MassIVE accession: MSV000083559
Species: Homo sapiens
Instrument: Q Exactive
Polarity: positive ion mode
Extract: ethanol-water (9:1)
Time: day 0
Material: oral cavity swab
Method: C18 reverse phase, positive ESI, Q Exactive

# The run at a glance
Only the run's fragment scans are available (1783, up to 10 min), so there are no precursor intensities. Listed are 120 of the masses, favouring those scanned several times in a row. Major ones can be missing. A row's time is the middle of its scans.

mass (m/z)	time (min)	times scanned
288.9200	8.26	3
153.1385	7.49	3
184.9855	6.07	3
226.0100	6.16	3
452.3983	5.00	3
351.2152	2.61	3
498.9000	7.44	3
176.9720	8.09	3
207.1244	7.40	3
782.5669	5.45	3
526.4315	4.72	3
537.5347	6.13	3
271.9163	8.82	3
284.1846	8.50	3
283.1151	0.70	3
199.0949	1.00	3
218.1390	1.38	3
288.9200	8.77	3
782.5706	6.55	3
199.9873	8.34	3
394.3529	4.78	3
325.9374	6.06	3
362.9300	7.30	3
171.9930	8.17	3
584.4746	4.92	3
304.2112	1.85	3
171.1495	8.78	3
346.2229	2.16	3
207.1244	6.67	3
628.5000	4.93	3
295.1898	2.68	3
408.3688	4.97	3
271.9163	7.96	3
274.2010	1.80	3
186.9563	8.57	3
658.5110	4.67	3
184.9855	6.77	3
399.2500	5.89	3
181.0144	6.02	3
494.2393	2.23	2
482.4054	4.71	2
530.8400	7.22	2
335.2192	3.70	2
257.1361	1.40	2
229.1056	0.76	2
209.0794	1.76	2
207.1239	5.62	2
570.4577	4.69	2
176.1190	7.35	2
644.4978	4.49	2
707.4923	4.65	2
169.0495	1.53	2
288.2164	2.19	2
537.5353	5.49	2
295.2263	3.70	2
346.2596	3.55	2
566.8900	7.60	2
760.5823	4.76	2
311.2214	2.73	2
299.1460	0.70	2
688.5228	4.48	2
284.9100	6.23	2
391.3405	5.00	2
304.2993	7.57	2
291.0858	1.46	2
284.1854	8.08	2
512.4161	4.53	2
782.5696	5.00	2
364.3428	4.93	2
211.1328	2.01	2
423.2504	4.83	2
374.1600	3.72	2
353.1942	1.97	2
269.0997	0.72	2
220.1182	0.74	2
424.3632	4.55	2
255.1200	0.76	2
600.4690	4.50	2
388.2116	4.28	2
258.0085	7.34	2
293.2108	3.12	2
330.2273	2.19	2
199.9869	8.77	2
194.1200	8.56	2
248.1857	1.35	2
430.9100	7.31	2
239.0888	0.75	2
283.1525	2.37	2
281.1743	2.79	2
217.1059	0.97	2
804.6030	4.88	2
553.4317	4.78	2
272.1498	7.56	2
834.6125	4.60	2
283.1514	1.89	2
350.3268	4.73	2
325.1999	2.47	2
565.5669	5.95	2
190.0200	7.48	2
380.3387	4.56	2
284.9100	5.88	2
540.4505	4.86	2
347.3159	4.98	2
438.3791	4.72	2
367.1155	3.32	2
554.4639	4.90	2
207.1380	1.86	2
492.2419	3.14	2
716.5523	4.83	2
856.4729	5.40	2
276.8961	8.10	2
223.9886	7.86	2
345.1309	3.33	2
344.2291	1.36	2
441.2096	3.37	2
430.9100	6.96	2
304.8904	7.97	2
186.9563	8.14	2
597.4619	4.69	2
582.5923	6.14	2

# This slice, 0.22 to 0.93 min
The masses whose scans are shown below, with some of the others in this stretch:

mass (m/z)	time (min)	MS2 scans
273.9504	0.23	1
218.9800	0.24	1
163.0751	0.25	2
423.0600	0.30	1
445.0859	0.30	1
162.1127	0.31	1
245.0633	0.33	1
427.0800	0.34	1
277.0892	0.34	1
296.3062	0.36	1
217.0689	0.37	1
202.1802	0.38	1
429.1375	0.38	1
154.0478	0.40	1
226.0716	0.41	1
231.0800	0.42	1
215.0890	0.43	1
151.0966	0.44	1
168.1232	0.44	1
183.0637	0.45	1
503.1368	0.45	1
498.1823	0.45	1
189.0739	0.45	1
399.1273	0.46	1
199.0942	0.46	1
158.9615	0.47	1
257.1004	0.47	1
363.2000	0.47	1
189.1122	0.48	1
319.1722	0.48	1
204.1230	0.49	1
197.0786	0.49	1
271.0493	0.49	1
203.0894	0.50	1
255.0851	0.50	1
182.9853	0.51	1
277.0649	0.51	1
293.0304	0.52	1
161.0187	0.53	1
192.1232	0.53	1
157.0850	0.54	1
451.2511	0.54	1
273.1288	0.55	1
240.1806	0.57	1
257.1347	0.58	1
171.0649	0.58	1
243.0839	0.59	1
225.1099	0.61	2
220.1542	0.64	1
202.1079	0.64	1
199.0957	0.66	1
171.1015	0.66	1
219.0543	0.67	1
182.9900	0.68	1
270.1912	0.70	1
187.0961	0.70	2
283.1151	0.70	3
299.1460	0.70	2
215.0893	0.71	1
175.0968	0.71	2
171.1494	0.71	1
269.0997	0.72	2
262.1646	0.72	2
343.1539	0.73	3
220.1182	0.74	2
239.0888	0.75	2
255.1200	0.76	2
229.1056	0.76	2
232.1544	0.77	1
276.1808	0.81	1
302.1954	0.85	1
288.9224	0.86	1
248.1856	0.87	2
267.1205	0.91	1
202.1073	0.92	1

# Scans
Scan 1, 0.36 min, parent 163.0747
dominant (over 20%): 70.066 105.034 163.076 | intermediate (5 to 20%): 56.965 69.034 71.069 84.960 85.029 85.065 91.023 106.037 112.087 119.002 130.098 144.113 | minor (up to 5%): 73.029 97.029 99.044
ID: Losses from the precursor: C6H6 to 85.029. Low-mass fragments fit 112.087 C5H10N3+, 85.065 C5H9O+, 85.029 C4H5O2+, 70.066 C4H8N+, 69.034 C4H5O+.

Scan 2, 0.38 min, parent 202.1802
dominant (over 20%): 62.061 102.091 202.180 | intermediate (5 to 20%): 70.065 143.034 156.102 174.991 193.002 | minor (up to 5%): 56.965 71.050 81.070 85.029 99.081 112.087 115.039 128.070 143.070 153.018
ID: Ion formula C11H24NO2+; adduct and structure open.
Peak assignments: m/z 62.061 C2H8NO+; m/z 70.065 C4H8N+; m/z 71.050 C4H7O+; m/z 81.070 C6H9+; m/z 85.029 C4H5O2+; m/z 99.081 C6H11O+; m/z 102.091 C5H12NO+; m/z 202.180 C11H24NO2+ (precursor)

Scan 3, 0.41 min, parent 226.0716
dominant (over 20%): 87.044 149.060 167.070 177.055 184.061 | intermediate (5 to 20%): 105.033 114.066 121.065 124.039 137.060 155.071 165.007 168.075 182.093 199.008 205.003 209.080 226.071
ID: Ion C10H12NO5+, likely [M+H]+ of C10H11NO5; structure open. This scan alone may not settle the call.
Peak assignments: m/z 87.044 C4H7O2+; m/z 105.033 C7H5O+; m/z 121.065 C8H9O+; m/z 124.039 C6H6NO2+; m/z 137.060 C8H9O2+ (loss of C2H3NO3); m/z 149.060 C9H9O2+ (loss of CH3NO3); m/z 155.071 C8H11O3+ (loss of C2HNO2); m/z 167.070 C9H11O3+ (loss of CHNO2); m/z 184.061 C8H10NO4+ (loss of C2H2O); m/z 226.071 C10H12NO5+ (precursor)

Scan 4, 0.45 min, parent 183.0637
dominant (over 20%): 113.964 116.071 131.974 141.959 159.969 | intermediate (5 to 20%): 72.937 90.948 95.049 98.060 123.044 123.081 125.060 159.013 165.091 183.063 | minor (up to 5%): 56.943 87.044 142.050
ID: Best ion formula, uncertain: C7H12NaO4+. Another ion of the same compound would help confirm this. Some main peaks are unassigned, so the spectrum may be mixed.

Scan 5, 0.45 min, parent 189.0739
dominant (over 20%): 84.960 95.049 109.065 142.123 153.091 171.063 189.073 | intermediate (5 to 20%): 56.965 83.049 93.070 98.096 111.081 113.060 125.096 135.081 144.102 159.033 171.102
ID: Losses from the precursor: H2O to 171.063. Low-mass fragments fit 113.060 C6H9O2+, 111.081 C7H11O+, 109.065 C7H9O+, 95.049 C6H7O+.

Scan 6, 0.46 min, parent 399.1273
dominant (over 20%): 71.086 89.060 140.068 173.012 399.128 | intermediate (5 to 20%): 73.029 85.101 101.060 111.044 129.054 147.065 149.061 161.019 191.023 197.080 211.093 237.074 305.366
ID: Ion C16H24NaO10+, likely [M+Na]+ of C16H24O10; structure open. This scan alone may not settle the call.
Peak assignments: m/z 71.086 C5H11+; m/z 73.029 C3H5O2+; m/z 85.101 C6H13+; m/z 89.060 C4H9O2+; m/z 101.060 C5H9O2+; m/z 111.044 C6H7O2+; m/z 129.054 C6H9O3+; m/z 147.065 C6H11O4+; m/z 211.093 C9H16NaO4+; m/z 237.074 C10H14NaO5+; m/z 399.128 C16H24NaO10+ (precursor)
Candidates for C16H24O10 [M+Na]+, with the chance of each: 17% loganic acid, CC1C(O)CC2C(C(=O)O)=COC(OC3OC(CO)C(O)C(O)C3O)C21; 83% not listed

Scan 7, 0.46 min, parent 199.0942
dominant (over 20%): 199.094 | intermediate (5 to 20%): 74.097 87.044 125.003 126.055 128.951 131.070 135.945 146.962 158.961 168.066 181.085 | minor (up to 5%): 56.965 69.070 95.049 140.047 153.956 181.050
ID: Losses from the precursor: H2O to 181.085. Low-mass fragments fit 168.066 C8H10NO3+, 131.070 C6H11O3+, 126.055 C6H8NO2+, 87.044 C4H7O2+, 69.070 C5H9+.

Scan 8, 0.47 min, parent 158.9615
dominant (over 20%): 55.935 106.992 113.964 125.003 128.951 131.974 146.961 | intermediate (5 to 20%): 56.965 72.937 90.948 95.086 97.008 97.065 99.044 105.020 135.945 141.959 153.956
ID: Reads as salt cluster ion.

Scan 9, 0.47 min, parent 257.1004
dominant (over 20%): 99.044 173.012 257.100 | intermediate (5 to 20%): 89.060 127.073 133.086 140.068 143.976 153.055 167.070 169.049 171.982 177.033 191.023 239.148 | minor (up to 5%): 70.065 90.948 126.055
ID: Low-mass fragments fit 126.055 C6H8NO2+, 99.044 C5H7O2+, 89.060 C4H9O2+, 70.065 C4H8N+.

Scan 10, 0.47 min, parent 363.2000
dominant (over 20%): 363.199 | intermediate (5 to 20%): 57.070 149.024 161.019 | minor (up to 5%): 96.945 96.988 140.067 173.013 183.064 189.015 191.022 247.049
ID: [M+Na]+ of C16H28N4O4; a weak lead is prolylprolyllysine, NCCCCC(NC(=O)C1CCCN1C(=O)C1CCCN1)C(=O)O or something close to it. Class: Polypeptides. Another ion of the same compound would help confirm this.
Peak assignments: m/z 57.070 C4H9+; m/z 149.024 C8H5O3+; m/z 161.019 C5H4N3NaO2+•; m/z 363.199 C16H28N4NaO4+ (precursor)

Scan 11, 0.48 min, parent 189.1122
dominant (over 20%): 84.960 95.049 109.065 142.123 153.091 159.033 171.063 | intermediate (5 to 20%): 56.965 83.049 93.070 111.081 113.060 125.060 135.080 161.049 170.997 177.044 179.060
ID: Ion C9H17O4+, likely [M+H]+ of C9H16O4; structure open.
Peak assignments: m/z 83.049 C5H7O+; m/z 93.070 C7H9+; m/z 95.049 C6H7O+; m/z 109.065 C7H9O+; m/z 111.081 C7H11O+ (loss of C2H6O3); m/z 113.060 C6H9O2+ (loss of C3H8O2); m/z 125.060 C7H9O2+; m/z 135.080 C9H11O+ (loss of 3 H2O); m/z 153.091 C9H13O2+ (loss of 2 H2O)

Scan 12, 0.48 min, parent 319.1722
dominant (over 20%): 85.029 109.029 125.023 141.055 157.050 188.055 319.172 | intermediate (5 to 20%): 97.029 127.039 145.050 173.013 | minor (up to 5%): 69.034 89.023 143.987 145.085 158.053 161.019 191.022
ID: Low-mass fragments fit 109.029 C6H5O2+, 97.029 C5H5O2+, 85.029 C4H5O2+. Formula candidates: C13H28NaO7+, score 0.12.

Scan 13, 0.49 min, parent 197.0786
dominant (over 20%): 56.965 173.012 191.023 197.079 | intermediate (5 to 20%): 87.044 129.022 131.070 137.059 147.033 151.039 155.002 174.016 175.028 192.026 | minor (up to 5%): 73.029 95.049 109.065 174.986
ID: Best ion formula, uncertain: C8H14NaO4+. This scan alone may not settle the call. Some main peaks are unassigned, so the spectrum may be mixed.

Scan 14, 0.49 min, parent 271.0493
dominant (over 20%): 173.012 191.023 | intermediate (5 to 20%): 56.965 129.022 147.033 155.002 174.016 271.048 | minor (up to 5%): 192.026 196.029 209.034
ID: Reads as metal adduct ion.

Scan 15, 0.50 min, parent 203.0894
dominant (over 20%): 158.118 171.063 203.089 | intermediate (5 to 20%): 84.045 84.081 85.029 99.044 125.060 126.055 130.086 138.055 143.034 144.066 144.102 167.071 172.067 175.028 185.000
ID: Losses from the precursor: CH4O to 171.063. Low-mass fragments fit 144.066 C6H10NO3+, 130.086 C6H12NO2+, 126.055 C6H8NO2+, 99.044 C5H7O2+, 84.081 C5H10N+, 84.045 C4H6NO+.

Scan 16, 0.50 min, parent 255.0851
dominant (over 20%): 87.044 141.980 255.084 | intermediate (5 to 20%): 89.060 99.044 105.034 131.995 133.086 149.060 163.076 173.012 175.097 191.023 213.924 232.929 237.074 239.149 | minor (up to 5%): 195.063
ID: Losses from the precursor: H2O to 237.074, C2H4O2 to 195.063. Formula candidates: C6H16N4O5P+, score 0.58. The first would be C6H15N4O5P as [M+H]+. If C6H16N4O5P+: assigned ions: 237.074 C6H14N4O4P+, 195.063 C4H12N4O3P+, 191.023 C5H8N2O4P+, 89.060 C4H9O2+, 87.044 C4H7O2+.

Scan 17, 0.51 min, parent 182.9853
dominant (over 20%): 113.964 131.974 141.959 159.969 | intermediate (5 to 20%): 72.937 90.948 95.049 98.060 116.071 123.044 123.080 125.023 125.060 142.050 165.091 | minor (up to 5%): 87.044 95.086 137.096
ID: Likely iron adduct ion: FeC5H7N2O2+. This scan alone may not settle the call.

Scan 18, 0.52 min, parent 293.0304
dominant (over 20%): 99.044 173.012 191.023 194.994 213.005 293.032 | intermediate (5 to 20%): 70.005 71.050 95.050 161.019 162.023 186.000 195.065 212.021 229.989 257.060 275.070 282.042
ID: Low-mass fragments fit 71.050 C4H7O+.

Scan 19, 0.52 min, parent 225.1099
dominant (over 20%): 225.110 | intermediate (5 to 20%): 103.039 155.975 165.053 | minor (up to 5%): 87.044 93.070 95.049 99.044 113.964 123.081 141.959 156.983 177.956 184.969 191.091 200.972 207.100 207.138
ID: Ion C10H18NaO4+, likely [M+Na]+ of C10H18O4; structure open.
Peak assignments: m/z 87.044 C4H7O2+; m/z 93.070 C7H9+; m/z 95.049 C6H7O+; m/z 99.044 C5H7O2+; m/z 103.039 C4H7O3+; m/z 123.081 C8H11O+; m/z 165.053 C7H10NaO3+ (loss of C3H8O); m/z 207.100 C10H16NaO3+ (loss of H2O); m/z 225.110 C10H18NaO4+ (precursor)

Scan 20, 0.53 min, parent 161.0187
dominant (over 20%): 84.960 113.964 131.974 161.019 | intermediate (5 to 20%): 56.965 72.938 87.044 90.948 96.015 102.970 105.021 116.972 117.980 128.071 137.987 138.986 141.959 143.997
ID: Unknown.

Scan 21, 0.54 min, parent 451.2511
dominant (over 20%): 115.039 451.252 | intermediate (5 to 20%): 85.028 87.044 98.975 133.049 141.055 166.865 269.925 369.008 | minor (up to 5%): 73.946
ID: Formula candidates: C25H39O5S+, score 0.70. The first would be C25H38O5S as [M+H]+. If C25H39O5S+: fragment formulas: 141.055 C7H9O3+, 133.049 C5H9O4+, 115.039 C5H7O3+, 98.975 H3O4S+, 87.044 C4H7O2+, 85.028 C4H5O2+.

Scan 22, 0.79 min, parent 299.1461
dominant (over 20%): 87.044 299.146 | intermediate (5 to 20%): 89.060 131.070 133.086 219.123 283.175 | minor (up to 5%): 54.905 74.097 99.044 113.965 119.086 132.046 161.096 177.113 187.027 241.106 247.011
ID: Best ion formula, uncertain: C13H24NaO6+. This scan alone may not settle the call.
Peak assignments: m/z 87.044 C4H7O2+; m/z 89.060 C4H9O2+; m/z 99.044 C5H7O2+; m/z 119.086 C9H11+; m/z 131.070 C6H11O3+; m/z 133.086 C6H13O3+; m/z 161.096 C11H13O+; m/z 177.113 C8H17O4+; m/z 219.123 C10H19O5+ (loss of C3H5NaO); m/z 241.106 C10H18NaO5+ (loss of C3H6O); m/z 299.146 C13H24NaO6+ (precursor)

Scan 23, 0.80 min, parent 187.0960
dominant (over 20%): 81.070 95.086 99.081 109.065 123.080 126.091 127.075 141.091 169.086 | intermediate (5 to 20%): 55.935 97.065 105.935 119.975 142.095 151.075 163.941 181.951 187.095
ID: Ion formula C9H15O4+; adduct and structure open. This scan alone may not settle the call.
Peak assignments: m/z 81.070 C6H9+; m/z 95.086 C7H11+ (loss of C2H4O4); m/z 97.065 C6H9O+ (loss of C3H6O3); m/z 99.081 C6H11O+ (loss of C3H4O3); m/z 109.065 C7H9O+ (loss of C2H6O3); m/z 123.080 C8H11O+ (loss of CH2O2 + H2O); m/z 127.075 C7H11O2+ (loss of C2H4O2); m/z 141.091 C8H13O2+ (loss of CH2O2); m/z 151.075 C9H11O2+ (loss of 2 H2O); m/z 169.086 C9H13O3+ (loss of H2O); m/z 187.095 C9H15O4+ (precursor)

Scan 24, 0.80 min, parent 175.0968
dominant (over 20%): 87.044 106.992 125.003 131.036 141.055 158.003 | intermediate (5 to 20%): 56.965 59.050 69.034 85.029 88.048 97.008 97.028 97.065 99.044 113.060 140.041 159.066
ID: Ion C8H15O4+, likely [M+H]+ of C8H14O4; structure open. Some main peaks are unassigned, so the spectrum may be mixed.

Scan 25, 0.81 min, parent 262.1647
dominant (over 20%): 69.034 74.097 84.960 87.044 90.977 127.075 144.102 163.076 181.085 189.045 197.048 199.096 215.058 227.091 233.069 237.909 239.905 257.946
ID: Ion formula C12H24NO5+; adduct and structure open. This scan alone may not settle the call.

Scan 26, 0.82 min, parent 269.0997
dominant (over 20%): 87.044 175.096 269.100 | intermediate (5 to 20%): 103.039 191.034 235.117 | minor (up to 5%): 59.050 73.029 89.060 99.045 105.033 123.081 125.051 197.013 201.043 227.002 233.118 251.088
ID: Ion C11H18NaO6+, likely [M+Na]+ of C11H18O6; structure open. This scan alone may not settle the call.
Peak assignments: m/z 59.050 C3H7O+; m/z 73.029 C3H5O2+; m/z 87.044 C4H7O2+; m/z 89.060 C4H9O2+; m/z 99.045 C5H7O2+; m/z 103.039 C4H7O3+; m/z 105.033 C7H5O+; m/z 123.081 C8H11O+; m/z 175.096 C8H15O4+ (loss of C3H3NaO2); m/z 269.100 C11H18NaO6+ (precursor)

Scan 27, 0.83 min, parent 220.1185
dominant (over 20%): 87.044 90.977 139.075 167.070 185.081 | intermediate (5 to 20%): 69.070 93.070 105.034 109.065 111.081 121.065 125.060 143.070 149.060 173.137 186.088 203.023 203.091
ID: Ion C9H18NO5+, likely [M+NH4]+ of C9H14O5; structure open.
Peak assignments: m/z 69.070 C5H9+; m/z 87.044 C4H7O2+; m/z 93.070 C7H9+; m/z 105.034 C7H5O+; m/z 109.065 C7H9O+; m/z 111.081 C7H11O+; m/z 121.065 C8H9O+; m/z 125.060 C7H9O2+; m/z 139.075 C8H11O2+; m/z 143.070 C7H11O3+ (loss of C2H7NO2); m/z 149.060 C9H9O2+; m/z 167.070 C9H11O3+ (loss of 2 H2O + NH3); m/z 185.081 C9H13O4+ (loss of H2O + NH3); m/z 203.091 C9H15O5+ (loss of NH3)

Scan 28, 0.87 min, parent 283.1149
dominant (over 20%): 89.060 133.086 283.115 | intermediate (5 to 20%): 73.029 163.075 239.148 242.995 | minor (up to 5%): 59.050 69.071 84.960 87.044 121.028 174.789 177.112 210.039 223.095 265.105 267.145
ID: Best ion formula, uncertain: C12H20NaO6+.
Peak assignments: m/z 69.071 C5H9+; m/z 73.029 C3H5O2+; m/z 87.044 C4H7O2+; m/z 89.060 C4H9O2+; m/z 121.028 C7H5O2+; m/z 133.086 C6H13O3+; m/z 163.075 C10H11O2+; m/z 177.112 C8H17O4+; m/z 223.095 C10H16NaO4+ (loss of C2H4O2); m/z 265.105 C12H18NaO5+ (loss of H2O); m/z 283.115 C12H20NaO6+ (precursor)

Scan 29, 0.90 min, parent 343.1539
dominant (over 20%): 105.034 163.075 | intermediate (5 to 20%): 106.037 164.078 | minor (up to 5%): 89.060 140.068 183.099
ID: [M+H]+ of C20H22O5; best candidate, uncertain: Di(propylene glycol) dibenzoate, CC(COCC(C)OC(=O)c1ccccc1)OC(=O)c1ccccc1. Class: Benzene and substituted derivatives.
Peak assignments: m/z 105.034 C7H5O+; m/z 163.075 C10H11O2+
Candidates for C20H22O5 [M+H]+, with the chance of each: 61% Di(propylene glycol) dibenzoate, CC(COCC(C)OC(=O)c1ccccc1)OC(=O)c1ccccc1; 11% 2-(2-benzoyloxypropoxy)propyl benzoate, CC(COC(=O)c1ccccc1)OCC(C)OC(=O)c1ccccc1; 10% 3-(3-benzoyloxypropoxy)propyl benzoate, O=C(OCCCOCCCOC(=O)c1ccccc1)c1ccccc1; 9% 2-(1-benzoyloxypropan-2-yloxy)propyl benzoate, CC(COC(=O)c1ccccc1)OC(C)COC(=O)c1ccccc1; 9% not listed

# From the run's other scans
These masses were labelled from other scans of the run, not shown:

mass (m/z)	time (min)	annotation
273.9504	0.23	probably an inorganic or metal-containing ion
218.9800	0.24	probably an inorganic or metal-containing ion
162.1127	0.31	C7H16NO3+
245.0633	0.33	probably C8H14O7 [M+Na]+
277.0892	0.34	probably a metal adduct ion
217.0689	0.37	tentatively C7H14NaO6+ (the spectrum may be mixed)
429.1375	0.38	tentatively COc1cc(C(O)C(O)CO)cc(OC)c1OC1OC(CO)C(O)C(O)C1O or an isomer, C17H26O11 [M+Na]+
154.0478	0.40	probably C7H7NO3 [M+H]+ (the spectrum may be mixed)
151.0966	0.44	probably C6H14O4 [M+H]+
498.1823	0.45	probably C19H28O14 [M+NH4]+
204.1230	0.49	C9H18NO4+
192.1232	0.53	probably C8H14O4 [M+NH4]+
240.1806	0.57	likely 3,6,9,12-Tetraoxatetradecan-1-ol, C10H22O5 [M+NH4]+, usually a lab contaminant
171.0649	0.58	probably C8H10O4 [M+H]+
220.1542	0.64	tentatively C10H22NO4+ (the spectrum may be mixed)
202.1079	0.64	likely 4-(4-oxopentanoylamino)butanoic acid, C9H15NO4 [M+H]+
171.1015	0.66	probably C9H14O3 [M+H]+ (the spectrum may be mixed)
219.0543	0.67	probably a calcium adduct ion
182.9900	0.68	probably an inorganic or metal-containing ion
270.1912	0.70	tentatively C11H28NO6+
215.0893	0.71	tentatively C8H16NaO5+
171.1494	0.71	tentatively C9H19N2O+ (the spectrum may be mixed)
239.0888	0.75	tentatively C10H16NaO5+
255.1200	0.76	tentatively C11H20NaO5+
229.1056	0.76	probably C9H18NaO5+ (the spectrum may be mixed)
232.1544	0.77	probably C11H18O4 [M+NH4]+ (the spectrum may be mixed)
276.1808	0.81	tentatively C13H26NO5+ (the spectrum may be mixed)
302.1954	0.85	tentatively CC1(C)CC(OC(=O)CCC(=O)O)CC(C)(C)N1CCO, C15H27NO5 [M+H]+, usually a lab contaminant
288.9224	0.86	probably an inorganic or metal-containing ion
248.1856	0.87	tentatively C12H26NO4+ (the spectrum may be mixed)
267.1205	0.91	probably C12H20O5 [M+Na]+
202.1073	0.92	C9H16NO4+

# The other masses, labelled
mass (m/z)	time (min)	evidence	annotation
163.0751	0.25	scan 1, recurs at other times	unknown (perhaps background, or a peak's tail)
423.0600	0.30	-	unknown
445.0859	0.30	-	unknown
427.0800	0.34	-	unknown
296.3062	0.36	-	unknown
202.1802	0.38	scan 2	C11H24NO2+
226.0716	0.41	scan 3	probably C10H11NO5 [M+H]+
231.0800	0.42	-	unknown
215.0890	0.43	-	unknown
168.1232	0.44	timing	probably [M+NH4]+ of the molecule that gives 151.0966 (C6H14O4)
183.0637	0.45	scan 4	tentatively C7H12NaO4+ (the spectrum may be mixed)
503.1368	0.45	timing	probably [M+Na]+ of the molecule that gives 498.1823 (C19H28O14)
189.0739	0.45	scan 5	unknown
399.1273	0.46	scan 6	probably C16H24O10 [M+Na]+
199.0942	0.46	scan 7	unknown
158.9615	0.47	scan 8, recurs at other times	probably a salt cluster ion (perhaps background, or a peak's tail)
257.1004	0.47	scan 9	unknown
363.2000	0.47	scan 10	tentatively prolylprolyllysine or an isomer, C16H28N4O4 [M+Na]+
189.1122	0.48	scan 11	probably C9H16O4 [M+H]+
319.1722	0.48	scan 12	unknown
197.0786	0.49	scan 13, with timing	probably [M+Na]+ of the molecule that gives 192.1232 (C8H14O4)
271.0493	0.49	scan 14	probably a metal adduct ion
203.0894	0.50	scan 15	unknown
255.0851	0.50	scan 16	unknown
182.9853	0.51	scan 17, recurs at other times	probably an iron adduct ion (perhaps background, or a peak's tail)
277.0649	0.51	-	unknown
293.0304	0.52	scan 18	unknown
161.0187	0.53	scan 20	unknown
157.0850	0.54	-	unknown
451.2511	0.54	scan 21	unknown
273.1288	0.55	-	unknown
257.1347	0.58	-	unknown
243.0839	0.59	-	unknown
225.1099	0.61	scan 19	probably C10H18O4 [M+Na]+
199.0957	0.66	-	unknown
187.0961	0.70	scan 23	probably C9H15O4+
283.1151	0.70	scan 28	tentatively C12H20NaO6+
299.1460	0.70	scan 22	tentatively C13H24NaO6+
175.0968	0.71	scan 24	probably C8H14O4 [M+H]+ (the spectrum may be mixed)
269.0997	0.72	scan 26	probably C11H18O6 [M+Na]+
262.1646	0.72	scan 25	probably C12H24NO5+
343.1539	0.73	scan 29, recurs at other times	tentatively Di(propylene glycol) dibenzoate, C20H22O5 [M+H]+, usually a lab contaminant (perhaps background, or a peak's tail)
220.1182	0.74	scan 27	probably C9H14O5 [M+NH4]+

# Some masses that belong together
- At 0.44 min, 2 masses probably come from one molecule, C6H14O4: 151.0966 [M+H]+ and 168.1232 [M+NH4]+.
- At 0.45 min, 2 masses probably come from one molecule, C19H28O14: 498.1823 [M+NH4]+ and 503.1368 [M+Na]+.
- At 0.53 min, 2 masses probably come from one molecule, C8H14O4: 192.1232 [M+NH4]+ and 197.0786 [M+Na]+.